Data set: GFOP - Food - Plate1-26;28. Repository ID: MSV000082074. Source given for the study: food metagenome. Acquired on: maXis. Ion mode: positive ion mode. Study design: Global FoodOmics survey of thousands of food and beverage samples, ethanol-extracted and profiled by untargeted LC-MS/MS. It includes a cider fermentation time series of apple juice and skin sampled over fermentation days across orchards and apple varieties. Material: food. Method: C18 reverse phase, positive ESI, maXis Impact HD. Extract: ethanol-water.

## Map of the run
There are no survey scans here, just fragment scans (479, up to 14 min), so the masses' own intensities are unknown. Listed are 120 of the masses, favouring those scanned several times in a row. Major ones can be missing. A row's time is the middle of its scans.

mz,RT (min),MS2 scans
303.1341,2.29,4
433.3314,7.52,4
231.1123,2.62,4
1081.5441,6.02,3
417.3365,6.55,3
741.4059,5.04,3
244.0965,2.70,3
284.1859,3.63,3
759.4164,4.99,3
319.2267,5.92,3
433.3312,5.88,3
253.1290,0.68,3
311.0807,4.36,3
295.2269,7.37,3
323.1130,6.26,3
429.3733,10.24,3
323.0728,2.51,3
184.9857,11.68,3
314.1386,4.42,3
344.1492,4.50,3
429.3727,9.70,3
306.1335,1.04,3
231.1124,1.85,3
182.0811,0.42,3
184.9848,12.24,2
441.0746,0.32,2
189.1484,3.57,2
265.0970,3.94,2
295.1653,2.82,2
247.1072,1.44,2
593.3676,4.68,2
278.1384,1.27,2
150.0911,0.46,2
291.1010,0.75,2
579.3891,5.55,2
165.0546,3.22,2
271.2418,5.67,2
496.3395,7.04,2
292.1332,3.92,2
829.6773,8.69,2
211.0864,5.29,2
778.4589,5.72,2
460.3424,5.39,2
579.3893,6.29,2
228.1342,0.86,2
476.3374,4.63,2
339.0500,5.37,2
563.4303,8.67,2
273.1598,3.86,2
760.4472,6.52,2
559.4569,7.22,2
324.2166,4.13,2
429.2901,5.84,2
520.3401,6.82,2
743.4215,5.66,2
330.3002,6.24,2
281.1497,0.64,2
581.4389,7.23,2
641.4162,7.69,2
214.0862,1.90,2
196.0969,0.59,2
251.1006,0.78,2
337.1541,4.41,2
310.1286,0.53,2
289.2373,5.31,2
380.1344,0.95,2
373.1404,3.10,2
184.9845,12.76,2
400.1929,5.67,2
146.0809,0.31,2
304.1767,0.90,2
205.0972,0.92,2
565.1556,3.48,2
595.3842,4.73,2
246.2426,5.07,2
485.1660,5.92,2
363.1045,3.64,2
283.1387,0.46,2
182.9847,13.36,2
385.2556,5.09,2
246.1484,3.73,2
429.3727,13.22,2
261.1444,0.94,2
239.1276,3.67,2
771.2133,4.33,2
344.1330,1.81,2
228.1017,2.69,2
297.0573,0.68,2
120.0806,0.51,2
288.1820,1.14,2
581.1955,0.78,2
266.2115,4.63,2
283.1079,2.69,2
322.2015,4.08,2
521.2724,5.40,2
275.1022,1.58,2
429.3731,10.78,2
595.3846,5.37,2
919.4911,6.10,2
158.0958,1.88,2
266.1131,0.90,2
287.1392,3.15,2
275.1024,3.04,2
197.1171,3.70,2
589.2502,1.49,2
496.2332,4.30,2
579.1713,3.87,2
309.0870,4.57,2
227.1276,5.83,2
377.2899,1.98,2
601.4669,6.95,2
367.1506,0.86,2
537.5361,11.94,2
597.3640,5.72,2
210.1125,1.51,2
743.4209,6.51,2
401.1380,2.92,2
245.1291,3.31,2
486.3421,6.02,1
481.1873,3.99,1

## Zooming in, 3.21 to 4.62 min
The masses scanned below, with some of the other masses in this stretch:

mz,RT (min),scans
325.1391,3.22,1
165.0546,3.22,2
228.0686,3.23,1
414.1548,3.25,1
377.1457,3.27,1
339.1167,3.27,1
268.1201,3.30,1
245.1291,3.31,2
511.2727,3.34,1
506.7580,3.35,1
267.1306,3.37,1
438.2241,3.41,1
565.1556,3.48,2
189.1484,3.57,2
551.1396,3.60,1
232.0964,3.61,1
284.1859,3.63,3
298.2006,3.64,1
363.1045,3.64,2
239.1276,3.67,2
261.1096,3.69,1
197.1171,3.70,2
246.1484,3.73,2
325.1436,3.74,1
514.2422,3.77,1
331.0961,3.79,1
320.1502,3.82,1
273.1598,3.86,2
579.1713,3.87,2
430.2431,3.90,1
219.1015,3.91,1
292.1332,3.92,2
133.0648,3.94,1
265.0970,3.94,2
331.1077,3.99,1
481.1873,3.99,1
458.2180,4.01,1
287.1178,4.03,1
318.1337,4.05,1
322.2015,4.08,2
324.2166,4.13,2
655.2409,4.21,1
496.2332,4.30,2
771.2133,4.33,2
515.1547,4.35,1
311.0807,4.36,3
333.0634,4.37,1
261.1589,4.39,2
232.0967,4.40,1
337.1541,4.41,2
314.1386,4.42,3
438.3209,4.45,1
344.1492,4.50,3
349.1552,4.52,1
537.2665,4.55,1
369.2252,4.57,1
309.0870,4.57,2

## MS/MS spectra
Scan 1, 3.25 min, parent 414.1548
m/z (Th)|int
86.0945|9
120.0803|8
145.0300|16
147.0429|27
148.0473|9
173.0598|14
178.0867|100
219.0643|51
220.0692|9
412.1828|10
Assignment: Best ion formula, uncertain: C22H24NO7+. This ion alone may not settle the call. Estimated probability 0.67.
Peak assignments:
219.0643 C12H11O4+
178.0867 C10H12NO2+
173.0598 C11H9O2+
147.0429 C9H7O2+
120.0803 C8H10N+

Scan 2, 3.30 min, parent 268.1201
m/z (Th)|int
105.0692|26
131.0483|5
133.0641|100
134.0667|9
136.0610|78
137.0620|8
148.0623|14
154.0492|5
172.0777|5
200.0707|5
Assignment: Fragments with one fitting formula: 105.0692 C8H9+. No confident formula. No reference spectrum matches.

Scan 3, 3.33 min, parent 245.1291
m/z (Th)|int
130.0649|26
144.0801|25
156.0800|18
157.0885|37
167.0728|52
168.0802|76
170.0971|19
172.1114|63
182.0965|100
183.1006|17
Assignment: Likely formula C14H16N2O2 ([M+H]+, ion C14H17N2O2+). Estimated probability 0.94.
Peak assignments:
182.0965 C13H12N+ (loss of CH5NO2)
172.1114 C12H14N+ (loss of C2H3NO2)
168.0802 C12H10N+ (loss of C2H7NO2)
167.0728 C12H9N+•
157.0885 C11H11N+•
156.0800 C11H10N+ (loss of C3H7NO2)
144.0801 C10H10N+
130.0649 C9H8N+
Structure candidates for C14H16N2O2 [M+H]+, most likely first:
36% CC1(C)NC(C(=O)O)Cc2c1[nH]c1ccccc21
18% CCC1NC(C(=O)O)Cc2c1[nH]c1ccccc21
46% not listed

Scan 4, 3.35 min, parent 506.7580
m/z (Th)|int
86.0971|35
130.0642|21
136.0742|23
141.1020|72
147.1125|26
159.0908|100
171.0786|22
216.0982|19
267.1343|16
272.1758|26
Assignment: Fragments with one fitting formula: 159.0908 C10H11N2+, 147.1125 C6H15N2O2+, 141.1020 C7H13N2O+. Commonly read as 159.0908 (tryptophan immonium), though other structures fit. No confident formula. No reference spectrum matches.

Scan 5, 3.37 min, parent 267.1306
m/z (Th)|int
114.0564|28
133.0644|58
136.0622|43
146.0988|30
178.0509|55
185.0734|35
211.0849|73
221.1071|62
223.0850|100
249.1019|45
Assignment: No confident formula. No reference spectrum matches.

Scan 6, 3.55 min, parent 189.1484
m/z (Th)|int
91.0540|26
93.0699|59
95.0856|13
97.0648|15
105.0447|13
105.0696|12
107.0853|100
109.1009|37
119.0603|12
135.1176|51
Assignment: Likely formula C10H20O3 ([M+H]+, ion C10H21O3+). Estimated probability 0.98.
Peak assignments:
109.1009 C8H13+
107.0853 C8H11+
105.0696 C8H9+
97.0648 C6H9O+
95.0856 C7H11+
93.0699 C7H9+
91.0540 C7H7+

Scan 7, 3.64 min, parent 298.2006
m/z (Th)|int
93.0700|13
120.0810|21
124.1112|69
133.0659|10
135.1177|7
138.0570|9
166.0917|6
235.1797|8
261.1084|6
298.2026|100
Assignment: Fragments with one fitting formula: 120.0810 C8H10N+, 93.0700 C7H9+. Commonly read as 120.0810 (phenylalanine immonium), though other structures fit. No confident formula. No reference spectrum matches.

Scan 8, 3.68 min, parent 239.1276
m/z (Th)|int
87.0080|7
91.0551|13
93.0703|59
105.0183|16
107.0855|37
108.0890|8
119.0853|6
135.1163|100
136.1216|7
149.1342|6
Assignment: Likely formula C13H18O4 ([M+H]+, ion C13H19O4+). Estimated probability 0.93.
Peak assignments:
135.1163 C10H15+
119.0853 C9H11+
107.0855 C8H11+
105.0183 C3H5O4+
93.0703 C7H9+
91.0551 C7H7+
87.0080 C3H3O3+

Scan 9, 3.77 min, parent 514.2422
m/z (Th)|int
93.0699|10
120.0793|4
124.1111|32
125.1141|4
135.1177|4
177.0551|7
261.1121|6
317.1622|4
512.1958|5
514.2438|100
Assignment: Fragments with one fitting formula: 93.0699 C7H9+. No confident formula. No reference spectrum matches.

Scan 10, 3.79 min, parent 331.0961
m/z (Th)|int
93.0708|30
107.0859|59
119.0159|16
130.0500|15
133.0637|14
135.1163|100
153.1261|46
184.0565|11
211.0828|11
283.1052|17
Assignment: Fragments with one fitting formula: 135.1163 C10H15+, 130.0500 C5H8NO3+, 107.0859 C8H11+. No confident formula. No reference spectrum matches.

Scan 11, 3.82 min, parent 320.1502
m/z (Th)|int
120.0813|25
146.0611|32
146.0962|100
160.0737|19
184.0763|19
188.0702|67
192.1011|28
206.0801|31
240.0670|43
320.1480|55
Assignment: Fragments with one fitting formula: 146.0962 C10H12N+. No confident formula. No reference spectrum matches.

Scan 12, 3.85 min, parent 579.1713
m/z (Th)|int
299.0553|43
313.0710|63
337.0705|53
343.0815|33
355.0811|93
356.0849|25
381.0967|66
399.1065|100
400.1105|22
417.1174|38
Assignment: Likely formula C27H30O14 ([M+H]+, ion C27H31O14+). Estimated probability 0.99. Class: Flavonoids.
Peak assignments:
417.1174 C21H21O9+
399.1065 C21H19O8+
381.0967 C21H17O7+
355.0811 C19H15O7+
343.0815 C18H15O7+
337.0705 C19H13O6+
313.0710 C17H13O6+
299.0553 C16H11O6+

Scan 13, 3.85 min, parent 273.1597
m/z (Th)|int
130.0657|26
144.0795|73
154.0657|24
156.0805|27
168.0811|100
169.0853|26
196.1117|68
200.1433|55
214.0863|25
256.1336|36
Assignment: Likely formula C16H20N2O2 ([M+H]+, ion C16H21N2O2+). Estimated probability 0.99.
Peak assignments:
256.1336 C16H18NO2+ (loss of NH3)
214.0863 C13H12NO2+ (loss of C3H9N)
200.1433 C14H18N+ (loss of C2H3NO2)
196.1117 C14H14N+ (loss of C2H7NO2)
168.0811 C12H10N+
156.0805 C11H10N+
154.0657 C11H8N+
144.0795 C10H10N+
130.0657 C9H8N+
Structure candidates for C16H20N2O2 [M+H]+, most likely first:
25% CC(C)CC1NC(C(=O)O)Cc2c1[nH]c1ccccc21
6% CCCCC1NC(C(=O)O)Cc2c1[nH]c1ccccc21
4% CC(C)=CCc1[nH]c2ccccc2c1CC(N)C(=O)O
65% not listed

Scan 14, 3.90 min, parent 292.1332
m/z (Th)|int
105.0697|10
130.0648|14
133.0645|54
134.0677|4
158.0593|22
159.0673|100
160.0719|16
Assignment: Ion formula C19H18NO2+; adduct and structure open. Estimated probability 0.96.
Peak assignments:
159.0673 C10H9NO+•
158.0593 C10H8NO+
133.0645 C9H9O+
130.0648 C9H8N+
105.0697 C8H9+

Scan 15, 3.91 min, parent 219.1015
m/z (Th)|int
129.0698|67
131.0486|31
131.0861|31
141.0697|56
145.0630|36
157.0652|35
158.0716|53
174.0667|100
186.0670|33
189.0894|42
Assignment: Ion formula C13H15O3+; adduct and structure open. Estimated probability 1.00.
Peak assignments:
186.0670 C12H10O2+•
174.0667 C11H10O2+•
158.0716 C11H10O+•
157.0652 C11H9O+ (loss of C2H6O2)
141.0697 C11H9+ (loss of C2H6O3)
131.0861 C10H11+ (loss of C3H4O3)
131.0486 C9H7O+ (loss of C4H8O2)
129.0698 C10H9+ (loss of C3H6O3)

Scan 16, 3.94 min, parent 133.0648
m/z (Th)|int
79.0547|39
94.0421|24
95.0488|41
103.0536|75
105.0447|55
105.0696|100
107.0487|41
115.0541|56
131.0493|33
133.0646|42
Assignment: Ion formula C9H9O+; adduct and structure open. Estimated probability 0.99.
Peak assignments:
133.0646 C9H9O+ (precursor)
115.0541 C9H7+ (loss of H2O)
107.0487 C7H7O+ (loss of C2H2)
105.0696 C8H9+ (loss of CO)
103.0536 C8H7+ (loss of CH2O)
95.0488 C6H7O+ (loss of C3H2)
94.0421 C6H6O+•
79.0547 C6H7+ (loss of C3H2O)
Structure candidates for C9H8O [M+H]+, most likely first:
17% 2H-1-Benzopyran, C1=Cc2ccccc2OC1
8% 4-prop-2-ynylphenol, C#CCc1ccc(O)cc1
75% not listed

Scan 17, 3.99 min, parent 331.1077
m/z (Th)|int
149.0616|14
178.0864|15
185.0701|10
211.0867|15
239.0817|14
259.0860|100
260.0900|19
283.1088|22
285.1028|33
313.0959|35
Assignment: Best ion formula, uncertain: C20H15N2O3+. Estimated probability 0.80.
Peak assignments:
313.0959 C20H13N2O2+ (loss of H2O)
285.1028 C19H13N2O+ (loss of CH2O2)
259.0860 C17H11N2O+ (loss of C3H4O2)
239.0817 C14H11N2O2+ (loss of C6H4O)
211.0867 C13H11N2O+
185.0701 C11H9N2O+

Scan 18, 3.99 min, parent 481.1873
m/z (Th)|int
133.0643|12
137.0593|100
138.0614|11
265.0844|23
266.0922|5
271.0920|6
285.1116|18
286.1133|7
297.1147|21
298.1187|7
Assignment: Best ion formula, uncertain: C27H29O8+. A better scan would help confirm this. Estimated probability 0.77.
Peak assignments:
285.1116 C17H17O4+
265.0844 C17H13O3+
137.0593 C8H9O2+
133.0643 C9H9O+

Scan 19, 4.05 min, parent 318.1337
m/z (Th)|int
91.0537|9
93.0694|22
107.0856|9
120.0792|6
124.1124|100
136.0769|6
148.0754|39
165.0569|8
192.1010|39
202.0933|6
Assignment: Likely formula C17H19NO5 ([M+H]+, ion C17H20NO5+). A better scan would help confirm this. Estimated probability 0.90.
Peak assignments:
192.1010 C11H14NO2+
148.0754 C9H10NO+
124.1124 C8H14N+
107.0856 C8H11+
93.0694 C7H9+
91.0537 C7H7+

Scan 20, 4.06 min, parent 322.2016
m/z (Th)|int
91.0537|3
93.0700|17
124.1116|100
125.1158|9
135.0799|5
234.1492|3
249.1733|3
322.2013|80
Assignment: Likely formula C18H27NO4 ([M+H]+, ion C18H28NO4+). Estimated probability 0.98.
Peak assignments:
322.2013 C18H28NO4+ (precursor)
135.0799 C9H11O+
124.1116 C8H14N+
93.0700 C7H9+

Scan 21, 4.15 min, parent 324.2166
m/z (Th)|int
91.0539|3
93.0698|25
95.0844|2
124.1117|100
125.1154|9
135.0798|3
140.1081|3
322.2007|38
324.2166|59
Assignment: Likely formula C18H29NO4 ([M+H]+, ion C18H30NO4+). Estimated probability 0.97.
Peak assignments:
324.2166 C18H30NO4+ (precursor)
124.1117 C8H14N+
93.0698 C7H9+
Structure candidates for C18H29NO4 [M+H]+, most likely first:
24% CN1C2CCC1CC(OC(=O)C1C(O)C(O)C3CC1C3(C)C)C2
76% not listed

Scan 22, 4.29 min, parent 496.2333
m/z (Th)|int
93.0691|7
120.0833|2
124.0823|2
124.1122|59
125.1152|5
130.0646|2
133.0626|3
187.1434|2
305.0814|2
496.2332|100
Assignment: Best ion formula, uncertain: C28H34NO7+. Estimated probability 0.72.
Peak assignments:
496.2332 C28H34NO7+ (precursor)
124.1122 C8H14N+
93.0691 C7H9+

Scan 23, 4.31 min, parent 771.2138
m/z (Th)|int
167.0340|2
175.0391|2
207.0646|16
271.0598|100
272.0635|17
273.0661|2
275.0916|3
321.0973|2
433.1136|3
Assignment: Ion formula C37H39O18+; adduct and structure open. Estimated probability 0.99. Class: Flavonoids.
Peak assignments:
271.0598 C15H11O5+
207.0646 C11H11O4+

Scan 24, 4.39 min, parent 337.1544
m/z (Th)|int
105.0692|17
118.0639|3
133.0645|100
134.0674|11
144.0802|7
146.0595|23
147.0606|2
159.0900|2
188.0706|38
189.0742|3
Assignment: [M+H]+ of C20H20N2O3; best candidate, uncertain: O=C(O)C(Cc1c[nH]c2ccccc12)NCC=Cc1ccc(O)cc1. Estimated probability 0.64.
Peak assignments:
188.0706 C11H10NO2+
146.0595 C9H8NO+
144.0802 C10H10N+
133.0645 C9H9O+
105.0692 C8H9+
Structure candidates for C20H20N2O3 [M+H]+, most likely first:
64% O=C(O)C(Cc1c[nH]c2ccccc12)NCC=Cc1ccc(O)cc1
36% not listed

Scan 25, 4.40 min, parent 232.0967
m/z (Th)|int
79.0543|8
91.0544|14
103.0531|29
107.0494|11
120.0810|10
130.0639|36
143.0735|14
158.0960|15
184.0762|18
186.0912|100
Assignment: Likely formula C13H13NO3 ([M+H]+, ion C13H14NO3+). Estimated probability 0.92. Class: Carboxylic acids and derivatives.
Peak assignments:
186.0912 C12H12NO+ (loss of CH2O2)
184.0762 C12H10NO+ (loss of CH4O2)
158.0960 C11H12N+ (loss of C2H2O3)
143.0735 C10H9N+•
130.0639 C9H8N+
120.0810 C8H10N+
107.0494 C7H7O+
103.0531 C8H7+
91.0544 C7H7+
79.0543 C6H7+
Structure candidates for C13H13NO3 [M+H]+, most likely first:
14% 2-(furan-2-ylamino)-3-phenylpropanoic acid, O=C(O)C(Cc1ccccc1)Nc1ccco1
14% O=C(O)C(Cc1ccccc1)N1CC=CC1=O (in silico)
3% 2-(but-3-ynoylamino)-3-phenylpropanoic acid, C#CCC(=O)NC(Cc1ccccc1)C(=O)O
69% not listed

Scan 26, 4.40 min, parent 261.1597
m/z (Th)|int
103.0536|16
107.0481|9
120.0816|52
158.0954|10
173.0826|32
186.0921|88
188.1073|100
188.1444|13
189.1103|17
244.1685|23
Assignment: Likely formula C15H20N2O2 ([M+H]+, ion C15H21N2O2+).

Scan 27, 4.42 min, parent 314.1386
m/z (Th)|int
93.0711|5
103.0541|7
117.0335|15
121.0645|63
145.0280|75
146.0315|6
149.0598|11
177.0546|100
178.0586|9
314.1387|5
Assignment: Level 2: feruloyltyramine | C18H19NO4 | [M+H]+ | COc1cc(C=CC(=O)NCCc2ccc(O)cc2)ccc1O. Class: Benzenoids > Phenols.
Peak assignments:
314.1387 C18H20NO4+ (precursor)
177.0546 C10H9O3+ feruloyl acylium
149.0598 C9H9O2+ (*C=Cc1ccc(O)c(OC)c1)
145.0280 C9H5O2+
121.0645 C8H9O+ (*CCc1ccc(O)cc1)
117.0335 C8H5O+
103.0541 C8H7+

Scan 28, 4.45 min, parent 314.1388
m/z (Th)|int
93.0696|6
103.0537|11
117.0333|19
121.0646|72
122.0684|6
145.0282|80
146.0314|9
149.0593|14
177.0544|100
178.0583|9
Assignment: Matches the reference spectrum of feruloyltyramine. Formula C18H19NO4, ion [M+H]+, structure COc1cc(C=CC(=O)NCCc2ccc(O)cc2)ccc1O. (Phenols).
Peak assignments:
177.0544 C10H9O3+ feruloyl acylium
149.0593 C9H9O2+ (*C=Cc1ccc(O)c(OC)c1)
145.0282 C9H5O2+
121.0646 C8H9O+ (*CCc1ccc(O)cc1)
117.0333 C8H5O+
103.0537 C8H7+
93.0696 C7H9+

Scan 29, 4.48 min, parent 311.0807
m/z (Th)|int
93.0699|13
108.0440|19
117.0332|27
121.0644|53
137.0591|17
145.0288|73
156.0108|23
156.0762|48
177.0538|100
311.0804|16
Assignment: Tentatively Sulfadimethoxine, COc1cc(NS(=O)(=O)c2ccc(N)cc2)nc(OC)n1 or a related isomer (C12H14N4O4S, [M+H]+). Estimated probability 0.52.
Peak assignments:
311.0804 C12H15N4O4S+ (precursor)
177.0538 C10H9O3+
156.0762 C6H10N3O2+
156.0108 C6H6NO2S+
145.0288 C9H5O2+
137.0591 C8H9O2+
121.0644 C8H9O+
117.0332 C8H5O+
108.0440 C6H6NO+
93.0699 C7H9+
Structure candidates for C12H14N4O4S [M+H]+, most likely first:
23% Sulfadimethoxine, COc1cc(NS(=O)(=O)c2ccc(N)cc2)nc(OC)n1
6% sulphamoprine, COc1cc(OC)nc(NS(=O)(=O)c2ccc(N)cc2)n1
71% not listed

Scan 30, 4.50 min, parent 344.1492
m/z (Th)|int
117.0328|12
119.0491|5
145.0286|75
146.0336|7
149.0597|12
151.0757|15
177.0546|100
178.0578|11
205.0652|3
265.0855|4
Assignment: [M+H]+ of n-feruloyl-3-methoxytyramine (C19H21NO5); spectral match. COc1cc(C=CC(O)=NCCc2ccc(O)c(OC)c2)ccc1O. Class: Phenylpropanoids and polyketides > Cinnamic acids and derivatives.
Peak assignments:
177.0546 C10H9O3+
151.0757 C9H11O2+
149.0597 C9H9O2+
145.0286 C9H5O2+
119.0491 C8H7O+
117.0328 C8H5O+

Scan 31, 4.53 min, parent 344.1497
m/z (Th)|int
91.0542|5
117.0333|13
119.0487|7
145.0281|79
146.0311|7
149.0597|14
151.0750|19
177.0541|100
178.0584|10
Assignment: n-feruloyl-3-methoxytyramine, C19H21NO5, [M+H]+, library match (level 2). SMILES COc1cc(C=CC(O)=NCCc2ccc(O)c(OC)c2)ccc1O. (Cinnamic acids and derivatives).
Peak assignments:
177.0541 C10H9O3+
151.0750 C9H11O2+
149.0597 C9H9O2+
145.0281 C9H5O2+
119.0487 C8H7O+
117.0333 C8H5O+

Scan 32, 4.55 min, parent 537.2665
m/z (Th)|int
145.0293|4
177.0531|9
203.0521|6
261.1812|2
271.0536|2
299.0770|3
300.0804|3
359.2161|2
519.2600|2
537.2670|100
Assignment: Best ion formula, uncertain: C26H42NaO10+.

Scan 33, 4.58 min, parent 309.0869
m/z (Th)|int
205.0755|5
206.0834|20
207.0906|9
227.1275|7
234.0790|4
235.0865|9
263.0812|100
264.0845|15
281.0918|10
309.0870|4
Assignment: [M+H]+ of C17H12N2O4, probably Flazin, O=C(O)c1cc2c([nH]c3ccccc32)c(-c2ccc(CO)o2)n1. Estimated probability 0.81. Class: Harmala alkaloids.
Peak assignments:
309.0870 C17H13N2O4+ (precursor)
281.0918 C16H13N2O3+ (loss of CO)
263.0812 C16H11N2O2+ (loss of CH2O2)
235.0865 C15H11N2O+ (loss of C2H2O3)
207.0906 C14H11N2+
206.0834 C14H10N2+•
205.0755 C14H9N2+
Structure candidates for C17H12N2O4 [M+H]+, most likely first:
81% Flazin, O=C(O)c1cc2c([nH]c3ccccc32)c(-c2ccc(CO)o2)n1
19% not listed

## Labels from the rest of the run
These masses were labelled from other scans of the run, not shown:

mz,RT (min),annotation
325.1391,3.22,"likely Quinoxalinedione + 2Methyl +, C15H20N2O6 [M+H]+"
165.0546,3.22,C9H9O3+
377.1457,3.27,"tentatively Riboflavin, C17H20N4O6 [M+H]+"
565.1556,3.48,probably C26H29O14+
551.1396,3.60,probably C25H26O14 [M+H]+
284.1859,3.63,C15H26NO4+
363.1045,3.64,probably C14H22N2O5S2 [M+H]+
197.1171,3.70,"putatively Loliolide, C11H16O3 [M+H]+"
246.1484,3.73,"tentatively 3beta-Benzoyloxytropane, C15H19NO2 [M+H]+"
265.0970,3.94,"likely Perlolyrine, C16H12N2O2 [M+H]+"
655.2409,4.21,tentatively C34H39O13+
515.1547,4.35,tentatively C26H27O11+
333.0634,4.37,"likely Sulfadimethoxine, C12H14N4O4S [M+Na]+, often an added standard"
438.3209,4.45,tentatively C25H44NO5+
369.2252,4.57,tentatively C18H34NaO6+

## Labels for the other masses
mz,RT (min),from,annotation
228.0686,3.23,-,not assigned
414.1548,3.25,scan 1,tentatively C22H24NO7+
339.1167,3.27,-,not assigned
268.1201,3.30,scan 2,not assigned
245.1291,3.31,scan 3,probably C14H16N2O2 [M+H]+
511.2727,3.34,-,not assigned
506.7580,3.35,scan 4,not assigned
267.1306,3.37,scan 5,not assigned
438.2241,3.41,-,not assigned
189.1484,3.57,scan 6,probably C10H20O3 [M+H]+
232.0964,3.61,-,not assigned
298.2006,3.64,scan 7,not assigned
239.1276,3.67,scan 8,probably C13H18O4 [M+H]+
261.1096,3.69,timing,probably [M+Na]+ of the molecule that gives 239.1276 (C13H18O4)
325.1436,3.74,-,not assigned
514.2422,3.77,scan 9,not assigned
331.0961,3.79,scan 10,not assigned
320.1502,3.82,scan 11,not assigned
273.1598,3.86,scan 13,probably C16H20N2O2 [M+H]+
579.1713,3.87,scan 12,probably C27H30O14 [M+H]+
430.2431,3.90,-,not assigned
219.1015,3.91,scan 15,C13H15O3+
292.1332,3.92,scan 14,C19H18NO2+
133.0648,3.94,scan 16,C9H9O+
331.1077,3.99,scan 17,tentatively C20H15N2O3+
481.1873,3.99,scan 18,tentatively C27H29O8+
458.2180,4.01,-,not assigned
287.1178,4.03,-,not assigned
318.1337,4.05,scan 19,probably C17H19NO5 [M+H]+
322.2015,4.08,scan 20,probably C18H27NO4 [M+H]+
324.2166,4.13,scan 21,probably C18H29NO4 [M+H]+
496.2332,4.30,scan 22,tentatively C28H34NO7+
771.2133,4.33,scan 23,C37H39O18+
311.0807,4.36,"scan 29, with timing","probably [M+H]+ of the molecule that gives 333.0634 (likely Sulfadimethoxine), often an added standard"
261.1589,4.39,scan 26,probably C15H20N2O2 [M+H]+
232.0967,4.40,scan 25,probably C13H13NO3 [M+H]+
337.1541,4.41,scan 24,"tentatively O=C(O)C(Cc1c[nH]c2ccccc12)NCC=Cc1ccc(O)cc1, C20H20N2O3 [M+H]+"
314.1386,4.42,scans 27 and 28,"putatively feruloyltyramine, C18H19NO4 [M+H]+"
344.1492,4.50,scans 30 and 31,"putatively n-feruloyl-3-methoxytyramine, C19H21NO5 [M+H]+"
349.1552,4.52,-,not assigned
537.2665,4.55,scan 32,tentatively C26H42NaO10+
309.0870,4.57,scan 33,"likely Flazin, C17H12N2O4 [M+H]+"

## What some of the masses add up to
- At 3.67 min, 2 masses probably come from one molecule, C13H18O4: 239.1276 [M+H]+ and 261.1096 [M+Na]+.
- At 4.37 min, 2 masses probably come from one molecule, likely Sulfadimethoxine (C12H14N4O4S), often an added standard: 333.0634 [M+Na]+ and 311.0807 [M+H]+.